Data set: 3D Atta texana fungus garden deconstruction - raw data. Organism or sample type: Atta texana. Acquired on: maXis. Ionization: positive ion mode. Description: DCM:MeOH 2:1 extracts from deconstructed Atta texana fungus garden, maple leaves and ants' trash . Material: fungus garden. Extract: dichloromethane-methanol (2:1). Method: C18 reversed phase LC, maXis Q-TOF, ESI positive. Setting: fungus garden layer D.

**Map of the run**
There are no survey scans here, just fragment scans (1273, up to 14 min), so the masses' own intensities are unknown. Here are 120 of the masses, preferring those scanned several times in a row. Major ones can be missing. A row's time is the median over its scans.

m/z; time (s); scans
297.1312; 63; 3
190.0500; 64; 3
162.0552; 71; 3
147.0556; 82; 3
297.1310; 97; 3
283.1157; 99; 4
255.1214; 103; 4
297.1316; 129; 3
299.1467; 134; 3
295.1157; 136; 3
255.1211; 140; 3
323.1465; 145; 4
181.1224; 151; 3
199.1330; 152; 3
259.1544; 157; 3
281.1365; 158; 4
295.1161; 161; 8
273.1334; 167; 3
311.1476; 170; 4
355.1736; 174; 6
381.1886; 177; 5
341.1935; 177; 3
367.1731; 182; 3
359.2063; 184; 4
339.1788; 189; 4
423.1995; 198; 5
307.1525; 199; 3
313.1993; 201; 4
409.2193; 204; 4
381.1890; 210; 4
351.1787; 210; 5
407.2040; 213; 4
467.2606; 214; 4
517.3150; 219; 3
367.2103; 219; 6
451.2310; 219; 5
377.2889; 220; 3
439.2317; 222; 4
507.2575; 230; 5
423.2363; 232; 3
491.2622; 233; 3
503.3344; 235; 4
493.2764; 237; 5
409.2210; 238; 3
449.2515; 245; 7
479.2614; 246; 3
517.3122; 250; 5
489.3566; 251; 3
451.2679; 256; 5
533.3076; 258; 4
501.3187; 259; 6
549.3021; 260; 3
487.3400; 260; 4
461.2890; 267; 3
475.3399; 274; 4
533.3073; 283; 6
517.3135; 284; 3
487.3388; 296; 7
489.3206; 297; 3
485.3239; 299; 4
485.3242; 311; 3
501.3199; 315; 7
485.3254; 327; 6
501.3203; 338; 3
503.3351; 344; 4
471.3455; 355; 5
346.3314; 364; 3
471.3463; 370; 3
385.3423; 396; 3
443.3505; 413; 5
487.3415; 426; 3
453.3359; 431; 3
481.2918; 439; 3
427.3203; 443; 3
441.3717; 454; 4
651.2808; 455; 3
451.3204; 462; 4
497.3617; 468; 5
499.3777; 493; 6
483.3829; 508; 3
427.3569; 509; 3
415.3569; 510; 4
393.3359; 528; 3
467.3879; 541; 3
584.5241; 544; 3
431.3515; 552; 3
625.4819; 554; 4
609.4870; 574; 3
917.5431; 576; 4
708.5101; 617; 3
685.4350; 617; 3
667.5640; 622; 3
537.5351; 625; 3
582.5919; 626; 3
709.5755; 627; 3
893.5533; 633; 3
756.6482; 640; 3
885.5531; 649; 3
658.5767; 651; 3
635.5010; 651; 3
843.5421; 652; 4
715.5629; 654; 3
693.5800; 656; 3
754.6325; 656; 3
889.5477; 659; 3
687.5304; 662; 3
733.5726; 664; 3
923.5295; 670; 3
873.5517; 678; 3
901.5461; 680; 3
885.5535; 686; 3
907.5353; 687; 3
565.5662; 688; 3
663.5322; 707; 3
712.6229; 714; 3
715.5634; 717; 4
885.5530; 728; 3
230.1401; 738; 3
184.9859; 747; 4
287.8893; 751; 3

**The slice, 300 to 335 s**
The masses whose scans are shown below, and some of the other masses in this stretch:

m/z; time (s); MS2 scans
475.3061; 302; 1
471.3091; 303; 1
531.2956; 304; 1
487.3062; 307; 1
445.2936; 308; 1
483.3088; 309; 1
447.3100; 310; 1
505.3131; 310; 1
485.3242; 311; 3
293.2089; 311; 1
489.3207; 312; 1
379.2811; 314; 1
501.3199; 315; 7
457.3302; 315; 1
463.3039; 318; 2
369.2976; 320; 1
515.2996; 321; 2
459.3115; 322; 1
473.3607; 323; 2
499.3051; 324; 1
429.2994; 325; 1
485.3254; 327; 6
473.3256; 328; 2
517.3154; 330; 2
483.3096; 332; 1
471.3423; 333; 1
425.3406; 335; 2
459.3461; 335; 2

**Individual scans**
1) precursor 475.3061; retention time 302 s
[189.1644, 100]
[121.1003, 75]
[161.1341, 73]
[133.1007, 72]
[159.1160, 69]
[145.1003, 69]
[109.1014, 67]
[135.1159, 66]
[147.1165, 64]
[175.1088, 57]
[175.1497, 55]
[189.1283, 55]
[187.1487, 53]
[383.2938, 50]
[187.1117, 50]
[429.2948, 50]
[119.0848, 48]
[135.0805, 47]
Tentative composition C28H43O6+.
Possible structures for C28H42O6 [M+H]+ (probability): Ambruticin, CCC1OC(C(C)=CC(C)C=CC2C(C)C2C=CC2OC(CC(=O)O)CC(O)C2O)CC=C1C: 0.23; CC(=O)OCC12CCCC(C)(C)C1CCC1(C)C2CC2OC(=O)C3C(C(C)=O)C(O)CC1C23C: 0.06; none of these: 0.71
Peaks: 109.1014 = C8H13+; 119.0848 = C9H11+; 135.0805 = C9H11O+; 159.1160 = C12H15+; 187.1117 = C13H15O+; 187.1487 = C14H19+; 189.1644 = C14H21+; 383.2938 = C26H39O2+

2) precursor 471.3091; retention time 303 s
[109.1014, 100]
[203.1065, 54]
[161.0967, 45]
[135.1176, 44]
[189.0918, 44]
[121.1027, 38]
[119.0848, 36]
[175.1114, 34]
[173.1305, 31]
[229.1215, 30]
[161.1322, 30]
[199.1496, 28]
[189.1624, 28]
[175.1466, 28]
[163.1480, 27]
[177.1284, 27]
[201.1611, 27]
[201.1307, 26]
Composition C29H43O5+; not identified further. This scan alone may not settle the call.
Peaks: 109.1014 = C8H13+; 119.0848 = C9H11+; 161.0967 = C11H13O+; 161.1322 = C12H17+; 163.1480 = C12H19+; 175.1114 = C12H15O+; 189.0918 = C12H13O2+; 203.1065 = C13H15O2+; 229.1215 = C15H17O2+

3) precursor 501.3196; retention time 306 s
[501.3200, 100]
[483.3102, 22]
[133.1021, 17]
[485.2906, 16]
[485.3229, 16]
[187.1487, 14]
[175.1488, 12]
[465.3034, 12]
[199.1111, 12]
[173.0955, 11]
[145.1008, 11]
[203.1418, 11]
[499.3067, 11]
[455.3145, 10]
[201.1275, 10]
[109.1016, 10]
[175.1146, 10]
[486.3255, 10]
Composition C30H45O6+; not identified further.
Peaks: 109.1016 = C8H13+; 173.0955 = C12H13O+; 175.1488 = C13H19+; 187.1487 = C14H19+; 199.1111 = C14H15O+; 201.1275 = C14H17O+; 203.1418 = C14H19O+; 455.3145 = C29H43O4+; 483.3102 = C30H43O5+; 485.2906 = C29H41O6+; 501.3200 = precursor

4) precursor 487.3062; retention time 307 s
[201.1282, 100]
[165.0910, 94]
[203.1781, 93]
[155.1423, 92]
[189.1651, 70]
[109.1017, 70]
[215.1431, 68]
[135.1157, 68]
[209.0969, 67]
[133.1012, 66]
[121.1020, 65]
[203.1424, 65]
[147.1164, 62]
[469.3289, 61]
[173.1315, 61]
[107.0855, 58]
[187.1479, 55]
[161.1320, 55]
Tentative composition C29H43O6+. This scan alone may not settle the call.
Peaks: 107.0855 = C8H11+; 109.1017 = C8H13+; 155.1423 = C10H19O+; 161.1320 = C12H17+; 165.0910 = C10H13O2+; 173.1315 = C13H17+; 187.1479 = C14H19+; 201.1282 = C14H17O+; 203.1424 = C14H19O+; 209.0969 = C15H13O+; 215.1431 = C15H19O+

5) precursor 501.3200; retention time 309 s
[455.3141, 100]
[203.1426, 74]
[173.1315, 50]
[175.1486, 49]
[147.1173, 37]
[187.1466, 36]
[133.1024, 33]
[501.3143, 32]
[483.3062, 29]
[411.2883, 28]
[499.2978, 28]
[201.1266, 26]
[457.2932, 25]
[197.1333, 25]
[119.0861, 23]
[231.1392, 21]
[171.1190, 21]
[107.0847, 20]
Composition C30H45O6+; not identified further.
Peaks: 107.0847 = C8H11+; 119.0861 = C9H11+; 173.1315 = C13H17+; 175.1486 = C13H19+; 197.1333 = C15H17+; 201.1266 = C14H17O+; 203.1426 = C14H19O+; 411.2883 = C27H39O3+; 455.3141 = C29H43O4+; 457.2932 = C28H41O5+

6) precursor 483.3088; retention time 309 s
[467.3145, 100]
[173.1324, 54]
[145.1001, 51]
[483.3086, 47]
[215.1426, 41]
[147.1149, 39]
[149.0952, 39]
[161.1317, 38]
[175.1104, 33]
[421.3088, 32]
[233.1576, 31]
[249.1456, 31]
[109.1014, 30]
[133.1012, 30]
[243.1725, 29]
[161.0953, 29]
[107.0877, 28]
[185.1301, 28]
Composition C30H43O5+; not identified further. Another ion of the same compound would help confirm this.
Peaks: 109.1014 = C8H13+; 149.0952 = C10H13O+; 161.0953 = C11H13O+; 161.1317 = C12H17+; 173.1324 = C13H17+; 215.1426 = C15H19O+; 421.3088 = C29H41O2+; 483.3086 = precursor

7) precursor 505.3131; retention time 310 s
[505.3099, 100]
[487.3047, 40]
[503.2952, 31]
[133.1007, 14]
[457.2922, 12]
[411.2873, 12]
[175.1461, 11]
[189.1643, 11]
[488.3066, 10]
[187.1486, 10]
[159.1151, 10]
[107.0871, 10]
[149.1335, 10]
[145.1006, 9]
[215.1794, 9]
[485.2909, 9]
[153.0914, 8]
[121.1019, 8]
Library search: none. Candidate ion formulas, none certain: C27H46NaO7+ 0.70. If right, neutral C27H46O7, [M+Na]+. If C27H46NaO7+: fragment formulas: 487.3047 C27H44NaO6+, 457.2922 C26H42NaO5+, 215.1794 C16H23+, 189.1643 C14H21+, 187.1486 C14H19+, 153.0914 C9H13O2+. Precursor loses H2O to 487.3047.

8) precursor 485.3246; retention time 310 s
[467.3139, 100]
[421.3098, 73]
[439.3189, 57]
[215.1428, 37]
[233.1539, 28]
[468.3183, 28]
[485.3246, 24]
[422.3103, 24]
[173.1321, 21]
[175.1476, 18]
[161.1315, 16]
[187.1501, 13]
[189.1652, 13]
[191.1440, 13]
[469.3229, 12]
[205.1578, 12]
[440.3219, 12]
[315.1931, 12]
Ion C30H45O5+, likely [M+H]+ of C30H44O5; structure open. Likely class: Prenol lipids.
Possible structures for C30H44O5 [M+H]+ (probability): C=C(C)C1CCC2(C(=O)O)CCC3(C(=O)O)C(CCC4C5(C)CCC(=O)C(C)(C)C5CCC43C)C12: 0.10; CC1(C(=O)O)CC(O)C2(C)CCC3(C)C(=CC(=O)C4C5(C)CCC(=O)C(C)(C)C5CCC43C)C2C1: 0.03; Propapyriogenin A2, CC1(C)CC2C3=CC(O)C4C5(C)CCC(=O)C(C)(C)C5CCC4(C)C3(C)CCC2(C(=O)O)CC1=O: 0.03; none of these: 0.84
Peaks: 161.1315 = C12H17+; 173.1321 = C13H17+; 175.1476 = C13H19+; 205.1578 = C14H21O+; 215.1428 = C15H19O+; 233.1539 = C15H21O2+; 421.3098 = C29H41O2+; 439.3189 = C29H43O3+; 467.3139 = C30H43O4+; 485.3246 = precursor

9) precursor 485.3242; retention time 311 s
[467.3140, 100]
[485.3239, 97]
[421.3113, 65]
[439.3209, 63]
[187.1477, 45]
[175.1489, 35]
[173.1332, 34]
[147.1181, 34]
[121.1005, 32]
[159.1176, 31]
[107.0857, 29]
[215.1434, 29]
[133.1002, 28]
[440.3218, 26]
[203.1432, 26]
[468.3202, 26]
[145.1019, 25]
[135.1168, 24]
Ion C30H45O5+, likely [M+H]+ of C30H44O5; structure open. Likely class: Prenol lipids.
Possible structures for C30H44O5 [M+H]+ (probability): C=C(C)C1CCC2(C(=O)O)CCC3(C(=O)O)C(CCC4C5(C)CCC(=O)C(C)(C)C5CCC43C)C12: 0.10; CC1(C(=O)O)CC(O)C2(C)CCC3(C)C(=CC(=O)C4C5(C)CCC(=O)C(C)(C)C5CCC43C)C2C1: 0.03; Propapyriogenin A2, CC1(C)CC2C3=CC(O)C4C5(C)CCC(=O)C(C)(C)C5CCC4(C)C3(C)CCC2(C(=O)O)CC1=O: 0.03; none of these: 0.84
Peaks: 107.0857 = C8H11+; 159.1176 = C12H15+; 173.1332 = C13H17+; 175.1489 = C13H19+; 187.1477 = C14H19+; 203.1432 = C14H19O+; 215.1434 = C15H19O+; 421.3113 = C29H41O2+; 439.3209 = C29H43O3+; 467.3140 = C30H43O4+; 485.3239 = precursor

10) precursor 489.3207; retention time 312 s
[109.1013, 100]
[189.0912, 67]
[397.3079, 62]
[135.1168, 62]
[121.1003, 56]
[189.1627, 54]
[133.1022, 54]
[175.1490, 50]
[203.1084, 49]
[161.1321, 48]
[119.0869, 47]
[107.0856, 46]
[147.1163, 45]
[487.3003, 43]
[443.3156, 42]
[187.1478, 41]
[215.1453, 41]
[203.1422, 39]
Tentative composition C29H45O6+. This scan alone may not settle the call.
Peaks: 107.0856 = C8H11+; 109.1013 = C8H13+; 161.1321 = C12H17+; 187.1478 = C14H19+; 189.0912 = C12H13O2+; 189.1627 = C14H21+; 203.1422 = C14H19O+; 397.3079 = C27H41O2+; 443.3156 = C28H43O4+

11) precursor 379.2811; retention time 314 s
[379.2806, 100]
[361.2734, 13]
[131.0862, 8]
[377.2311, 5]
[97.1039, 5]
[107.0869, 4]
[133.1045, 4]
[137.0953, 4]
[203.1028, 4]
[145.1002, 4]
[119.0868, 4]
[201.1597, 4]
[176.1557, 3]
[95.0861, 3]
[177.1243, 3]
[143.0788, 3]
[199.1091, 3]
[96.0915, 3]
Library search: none. Formula: undetermined. By mass alone: 131.0862 C10H11+, 95.0861 C7H11+.

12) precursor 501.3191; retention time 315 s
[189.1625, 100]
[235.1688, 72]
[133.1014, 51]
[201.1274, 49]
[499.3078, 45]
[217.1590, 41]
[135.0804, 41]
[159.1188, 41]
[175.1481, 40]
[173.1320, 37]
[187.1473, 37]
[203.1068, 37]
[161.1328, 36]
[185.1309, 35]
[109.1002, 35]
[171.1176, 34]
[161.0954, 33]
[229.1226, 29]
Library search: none. Formula: undetermined. By mass alone: 173.1320 C13H17+, 171.1176 C13H15+, 161.1328 C12H17+, 135.0804 C9H11O+.

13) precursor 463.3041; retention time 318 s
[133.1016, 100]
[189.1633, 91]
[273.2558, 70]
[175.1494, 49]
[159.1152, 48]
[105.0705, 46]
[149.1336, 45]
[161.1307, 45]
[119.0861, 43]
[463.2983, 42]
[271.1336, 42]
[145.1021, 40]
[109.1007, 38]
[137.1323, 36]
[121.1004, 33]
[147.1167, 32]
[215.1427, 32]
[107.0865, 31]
Tentative composition C27H43O6+.

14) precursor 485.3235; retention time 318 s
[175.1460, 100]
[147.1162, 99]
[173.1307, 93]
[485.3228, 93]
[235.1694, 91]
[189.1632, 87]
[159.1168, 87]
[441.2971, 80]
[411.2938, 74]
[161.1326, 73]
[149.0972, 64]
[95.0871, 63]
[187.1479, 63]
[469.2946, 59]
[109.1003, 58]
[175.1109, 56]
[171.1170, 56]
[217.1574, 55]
Ion C30H45O5+, likely [M+H]+ of C30H44O5; structure open. This scan alone may not settle the call.
Peaks: 109.1003 = C8H13+; 159.1168 = C12H15+; 161.1326 = C12H17+; 171.1170 = C13H15+; 175.1109 = C12H15O+; 187.1479 = C14H19+; 189.1632 = C14H21+; 217.1574 = C15H21O+; 235.1694 = C15H23O2+; 469.2946 = C29H41O5+; 485.3228 = precursor

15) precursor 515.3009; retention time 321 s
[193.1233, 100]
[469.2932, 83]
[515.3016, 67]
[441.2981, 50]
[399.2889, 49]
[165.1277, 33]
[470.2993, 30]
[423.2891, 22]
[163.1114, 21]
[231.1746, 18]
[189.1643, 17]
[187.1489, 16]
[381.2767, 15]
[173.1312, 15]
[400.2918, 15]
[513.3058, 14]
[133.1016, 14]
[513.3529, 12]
Ion C30H43O7+, likely [M+H]+ of C30H42O7; structure open.
Peaks: 163.1114 = C11H15O+; 165.1277 = C11H17O+; 187.1489 = C14H19+; 189.1643 = C14H21+; 231.1746 = C16H23O+; 381.2767 = C26H37O2+; 399.2889 = C26H39O3+; 423.2891 = C28H39O3+; 441.2981 = C28H41O4+; 469.2932 = C29H41O5+; 515.3016 = precursor

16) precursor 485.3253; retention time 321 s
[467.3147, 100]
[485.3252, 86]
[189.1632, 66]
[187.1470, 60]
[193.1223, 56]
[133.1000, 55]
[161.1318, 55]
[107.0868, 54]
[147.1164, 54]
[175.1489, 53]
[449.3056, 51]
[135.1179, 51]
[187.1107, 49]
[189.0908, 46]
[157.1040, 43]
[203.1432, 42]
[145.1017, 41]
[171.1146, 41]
Ion C30H45O5+, likely [M+H]+ of C30H44O5; structure open.
Peaks: 161.1318 = C12H17+; 175.1489 = C13H19+; 187.1107 = C13H15O+; 187.1470 = C14H19+; 189.0908 = C12H13O2+; 189.1632 = C14H21+; 193.1223 = C12H17O2+; 203.1432 = C14H19O+; 449.3056 = C30H41O3+; 467.3147 = C30H43O4+; 485.3252 = precursor

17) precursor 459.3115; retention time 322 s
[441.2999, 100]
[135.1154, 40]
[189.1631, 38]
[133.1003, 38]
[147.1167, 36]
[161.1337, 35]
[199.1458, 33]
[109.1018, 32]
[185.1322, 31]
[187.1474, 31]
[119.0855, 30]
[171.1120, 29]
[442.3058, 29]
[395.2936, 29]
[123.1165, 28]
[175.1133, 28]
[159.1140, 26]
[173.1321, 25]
Tentative composition C28H43O5+.
Peaks: 109.1018 = C8H13+; 119.0855 = C9H11+; 123.1165 = C9H15+; 173.1321 = C13H17+; 185.1322 = C14H17+; 187.1474 = C14H19+; 189.1631 = C14H21+; 395.2936 = C27H39O2+; 441.2999 = C28H41O4+

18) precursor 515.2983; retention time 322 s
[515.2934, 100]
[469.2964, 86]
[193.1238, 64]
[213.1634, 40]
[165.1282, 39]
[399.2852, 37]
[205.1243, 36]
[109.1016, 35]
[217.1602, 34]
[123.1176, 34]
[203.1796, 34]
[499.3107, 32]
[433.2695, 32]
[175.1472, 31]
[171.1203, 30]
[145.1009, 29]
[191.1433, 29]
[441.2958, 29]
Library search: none. Formula: undetermined. By mass alone: 123.1176 C9H15+, 109.1016 C8H13+.

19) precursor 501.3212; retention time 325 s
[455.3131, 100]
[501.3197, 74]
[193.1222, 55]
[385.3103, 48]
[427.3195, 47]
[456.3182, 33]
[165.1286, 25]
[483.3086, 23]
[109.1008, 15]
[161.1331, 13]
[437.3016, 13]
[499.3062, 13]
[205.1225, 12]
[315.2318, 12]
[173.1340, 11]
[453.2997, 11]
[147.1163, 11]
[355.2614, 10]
Ion C30H45O6+, likely [M+H]+ of C30H44O6; structure open.
Peaks: 109.1008 = C8H13+; 161.1331 = C12H17+; 193.1222 = C12H17O2+; 205.1225 = C13H17O2+; 315.2318 = C21H31O2+; 355.2614 = C24H35O2+; 385.3103 = C26H41O2+; 427.3195 = C28H43O3+; 453.2997 = C29H41O4+; 455.3131 = C29H43O4+; 483.3086 = C30H43O5+; 501.3197 = precursor

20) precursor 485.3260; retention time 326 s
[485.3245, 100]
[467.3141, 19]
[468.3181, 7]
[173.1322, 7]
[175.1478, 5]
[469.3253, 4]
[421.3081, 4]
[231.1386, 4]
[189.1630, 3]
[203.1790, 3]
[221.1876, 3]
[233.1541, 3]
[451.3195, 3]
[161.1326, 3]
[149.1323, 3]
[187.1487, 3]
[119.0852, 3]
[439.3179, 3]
Ion C30H45O5+, likely [M+H]+ of C30H44O5; structure open.
Peaks: 119.0852 = C9H11+; 149.1323 = C11H17+; 161.1326 = C12H17+; 173.1322 = C13H17+; 175.1478 = C13H19+; 187.1487 = C14H19+; 189.1630 = C14H21+; 203.1790 = C15H23+; 231.1386 = C15H19O2+; 233.1541 = C15H21O2+; 421.3081 = C29H41O2+; 467.3141 = C30H43O4+; 485.3245 = precursor

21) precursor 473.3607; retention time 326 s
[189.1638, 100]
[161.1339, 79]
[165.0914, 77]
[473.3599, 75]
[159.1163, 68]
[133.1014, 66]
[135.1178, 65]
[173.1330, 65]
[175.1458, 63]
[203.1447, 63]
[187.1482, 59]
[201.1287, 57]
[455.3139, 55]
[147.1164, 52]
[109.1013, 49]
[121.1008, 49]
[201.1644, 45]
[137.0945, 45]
Composition C30H49O4+; not identified further. This scan alone may not settle the call.

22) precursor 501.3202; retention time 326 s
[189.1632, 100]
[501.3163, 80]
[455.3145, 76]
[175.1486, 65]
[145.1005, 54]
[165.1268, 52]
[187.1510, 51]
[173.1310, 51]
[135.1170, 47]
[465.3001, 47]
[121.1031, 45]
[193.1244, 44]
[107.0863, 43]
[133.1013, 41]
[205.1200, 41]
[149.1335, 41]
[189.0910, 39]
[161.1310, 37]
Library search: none. Formula: undetermined. Precursor loses 2 H2O to 465.3001, CH2O2 to 455.3145.

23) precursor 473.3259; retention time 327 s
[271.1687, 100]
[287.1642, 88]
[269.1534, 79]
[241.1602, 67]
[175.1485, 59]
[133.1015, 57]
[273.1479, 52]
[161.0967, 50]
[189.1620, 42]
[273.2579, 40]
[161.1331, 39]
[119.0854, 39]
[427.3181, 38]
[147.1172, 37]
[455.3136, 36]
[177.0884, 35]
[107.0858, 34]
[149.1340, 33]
Composition C29H45O5+; not identified further.
Peaks: 107.0858 = C8H11+; 119.0854 = C9H11+; 161.0967 = C11H13O+; 161.1331 = C12H17+; 175.1485 = C13H19+; 269.1534 = C18H21O2+; 271.1687 = C18H23O2+; 273.1479 = C17H21O3+; 273.2579 = C20H33+; 287.1642 = C18H23O3+; 427.3181 = C28H43O3+; 455.3136 = C29H43O4+

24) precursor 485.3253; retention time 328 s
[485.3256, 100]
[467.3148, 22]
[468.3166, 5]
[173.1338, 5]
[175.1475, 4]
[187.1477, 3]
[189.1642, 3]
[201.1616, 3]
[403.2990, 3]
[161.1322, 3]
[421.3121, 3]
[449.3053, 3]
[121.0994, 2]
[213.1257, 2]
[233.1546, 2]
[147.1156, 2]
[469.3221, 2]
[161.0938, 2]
Ion C30H45O5+, likely [M+H]+ of C30H44O5; structure open.
Peaks: 161.1322 = C12H17+; 175.1475 = C13H19+; 187.1477 = C14H19+; 189.1642 = C14H21+; 233.1546 = C15H21O2+; 403.2990 = C29H39O+; 449.3053 = C30H41O3+; 467.3148 = C30H43O4+; 485.3256 = precursor

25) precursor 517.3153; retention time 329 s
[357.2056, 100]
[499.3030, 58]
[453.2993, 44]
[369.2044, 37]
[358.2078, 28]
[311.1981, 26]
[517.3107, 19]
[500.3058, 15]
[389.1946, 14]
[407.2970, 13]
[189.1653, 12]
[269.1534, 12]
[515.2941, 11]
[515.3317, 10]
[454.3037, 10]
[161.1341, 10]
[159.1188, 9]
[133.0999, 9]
Ion C30H45O7+, likely [M+H]+ of C30H44O7; structure open.
Peaks: 269.1534 = C18H21O2+; 357.2056 = C22H29O4+; 369.2044 = C23H29O4+; 389.1946 = C22H29O6+; 453.2993 = C29H41O4+; 499.3030 = C30H43O6+; 517.3107 = precursor

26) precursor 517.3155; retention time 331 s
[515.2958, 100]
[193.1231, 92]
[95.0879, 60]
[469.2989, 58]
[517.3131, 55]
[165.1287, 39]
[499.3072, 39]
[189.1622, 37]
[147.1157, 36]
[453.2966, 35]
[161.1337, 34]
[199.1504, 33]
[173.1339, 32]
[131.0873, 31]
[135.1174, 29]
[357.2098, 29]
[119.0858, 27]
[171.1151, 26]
Composition C30H45O7+; not identified further.

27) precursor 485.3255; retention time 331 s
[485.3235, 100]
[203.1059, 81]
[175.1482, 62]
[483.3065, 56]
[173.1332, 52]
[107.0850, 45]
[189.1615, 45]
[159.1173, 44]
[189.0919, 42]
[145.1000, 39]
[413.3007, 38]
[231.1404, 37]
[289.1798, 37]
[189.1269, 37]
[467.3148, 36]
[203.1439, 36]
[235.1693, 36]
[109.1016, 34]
Composition C30H45O5+; not identified further.
Peaks: 107.0850 = C8H11+; 109.1016 = C8H13+; 159.1173 = C12H15+; 173.1332 = C13H17+; 175.1482 = C13H19+; 189.1269 = C13H17O+; 203.1059 = C13H15O2+; 203.1439 = C14H19O+; 235.1693 = C15H23O2+; 289.1798 = C18H25O3+; 467.3148 = C30H43O4+; 485.3235 = precursor

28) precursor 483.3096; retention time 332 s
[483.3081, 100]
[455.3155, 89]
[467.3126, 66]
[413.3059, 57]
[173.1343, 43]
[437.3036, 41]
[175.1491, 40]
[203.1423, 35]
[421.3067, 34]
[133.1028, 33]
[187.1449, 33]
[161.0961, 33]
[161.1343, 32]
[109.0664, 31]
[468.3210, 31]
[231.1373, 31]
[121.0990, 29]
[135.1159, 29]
Composition C30H43O5+; not identified further. Another ion of the same compound would help confirm this.

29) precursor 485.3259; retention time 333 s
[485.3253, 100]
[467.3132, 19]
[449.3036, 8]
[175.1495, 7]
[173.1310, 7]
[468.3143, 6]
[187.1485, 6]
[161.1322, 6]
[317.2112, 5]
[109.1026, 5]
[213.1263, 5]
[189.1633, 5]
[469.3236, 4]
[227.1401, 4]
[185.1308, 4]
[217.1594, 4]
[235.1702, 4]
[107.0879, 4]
Ion C30H45O5+, likely [M+H]+ of C30H44O5; structure open.
Peaks: 161.1322 = C12H17+; 187.1485 = C14H19+; 189.1633 = C14H21+; 213.1263 = C15H17O+; 217.1594 = C15H21O+; 235.1702 = C15H23O2+; 317.2112 = C20H29O3+; 449.3036 = C30H41O3+; 467.3132 = C30H43O4+; 485.3253 = precursor

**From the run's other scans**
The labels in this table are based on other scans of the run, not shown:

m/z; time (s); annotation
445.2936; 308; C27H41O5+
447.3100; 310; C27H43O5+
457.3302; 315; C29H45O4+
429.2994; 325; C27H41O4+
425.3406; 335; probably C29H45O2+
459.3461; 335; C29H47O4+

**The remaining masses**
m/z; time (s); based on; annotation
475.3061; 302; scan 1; tentatively C28H43O6+
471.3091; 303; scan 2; probably C29H43O5+
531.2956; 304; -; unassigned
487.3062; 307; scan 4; tentatively C29H43O6+
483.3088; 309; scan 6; probably C30H43O5+
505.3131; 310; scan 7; unassigned
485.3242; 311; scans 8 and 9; probably C30H44O5 [M+H]+
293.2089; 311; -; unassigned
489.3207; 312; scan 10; tentatively C29H45O6+
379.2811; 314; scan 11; unassigned
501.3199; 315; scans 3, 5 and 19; probably C30H44O6 [M+H]+
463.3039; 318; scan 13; tentatively C27H43O6+
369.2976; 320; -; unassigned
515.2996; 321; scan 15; probably C30H42O7 [M+H]+
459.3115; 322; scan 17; tentatively C28H43O5+
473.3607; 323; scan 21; probably C30H49O4+
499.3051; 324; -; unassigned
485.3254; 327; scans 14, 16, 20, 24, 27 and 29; probably C30H44O5 [M+H]+
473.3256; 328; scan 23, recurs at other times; C29H45O5+ (perhaps background, or a peak's tail)
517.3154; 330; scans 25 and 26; probably C30H44O7 [M+H]+
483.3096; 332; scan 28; probably C30H43O5+
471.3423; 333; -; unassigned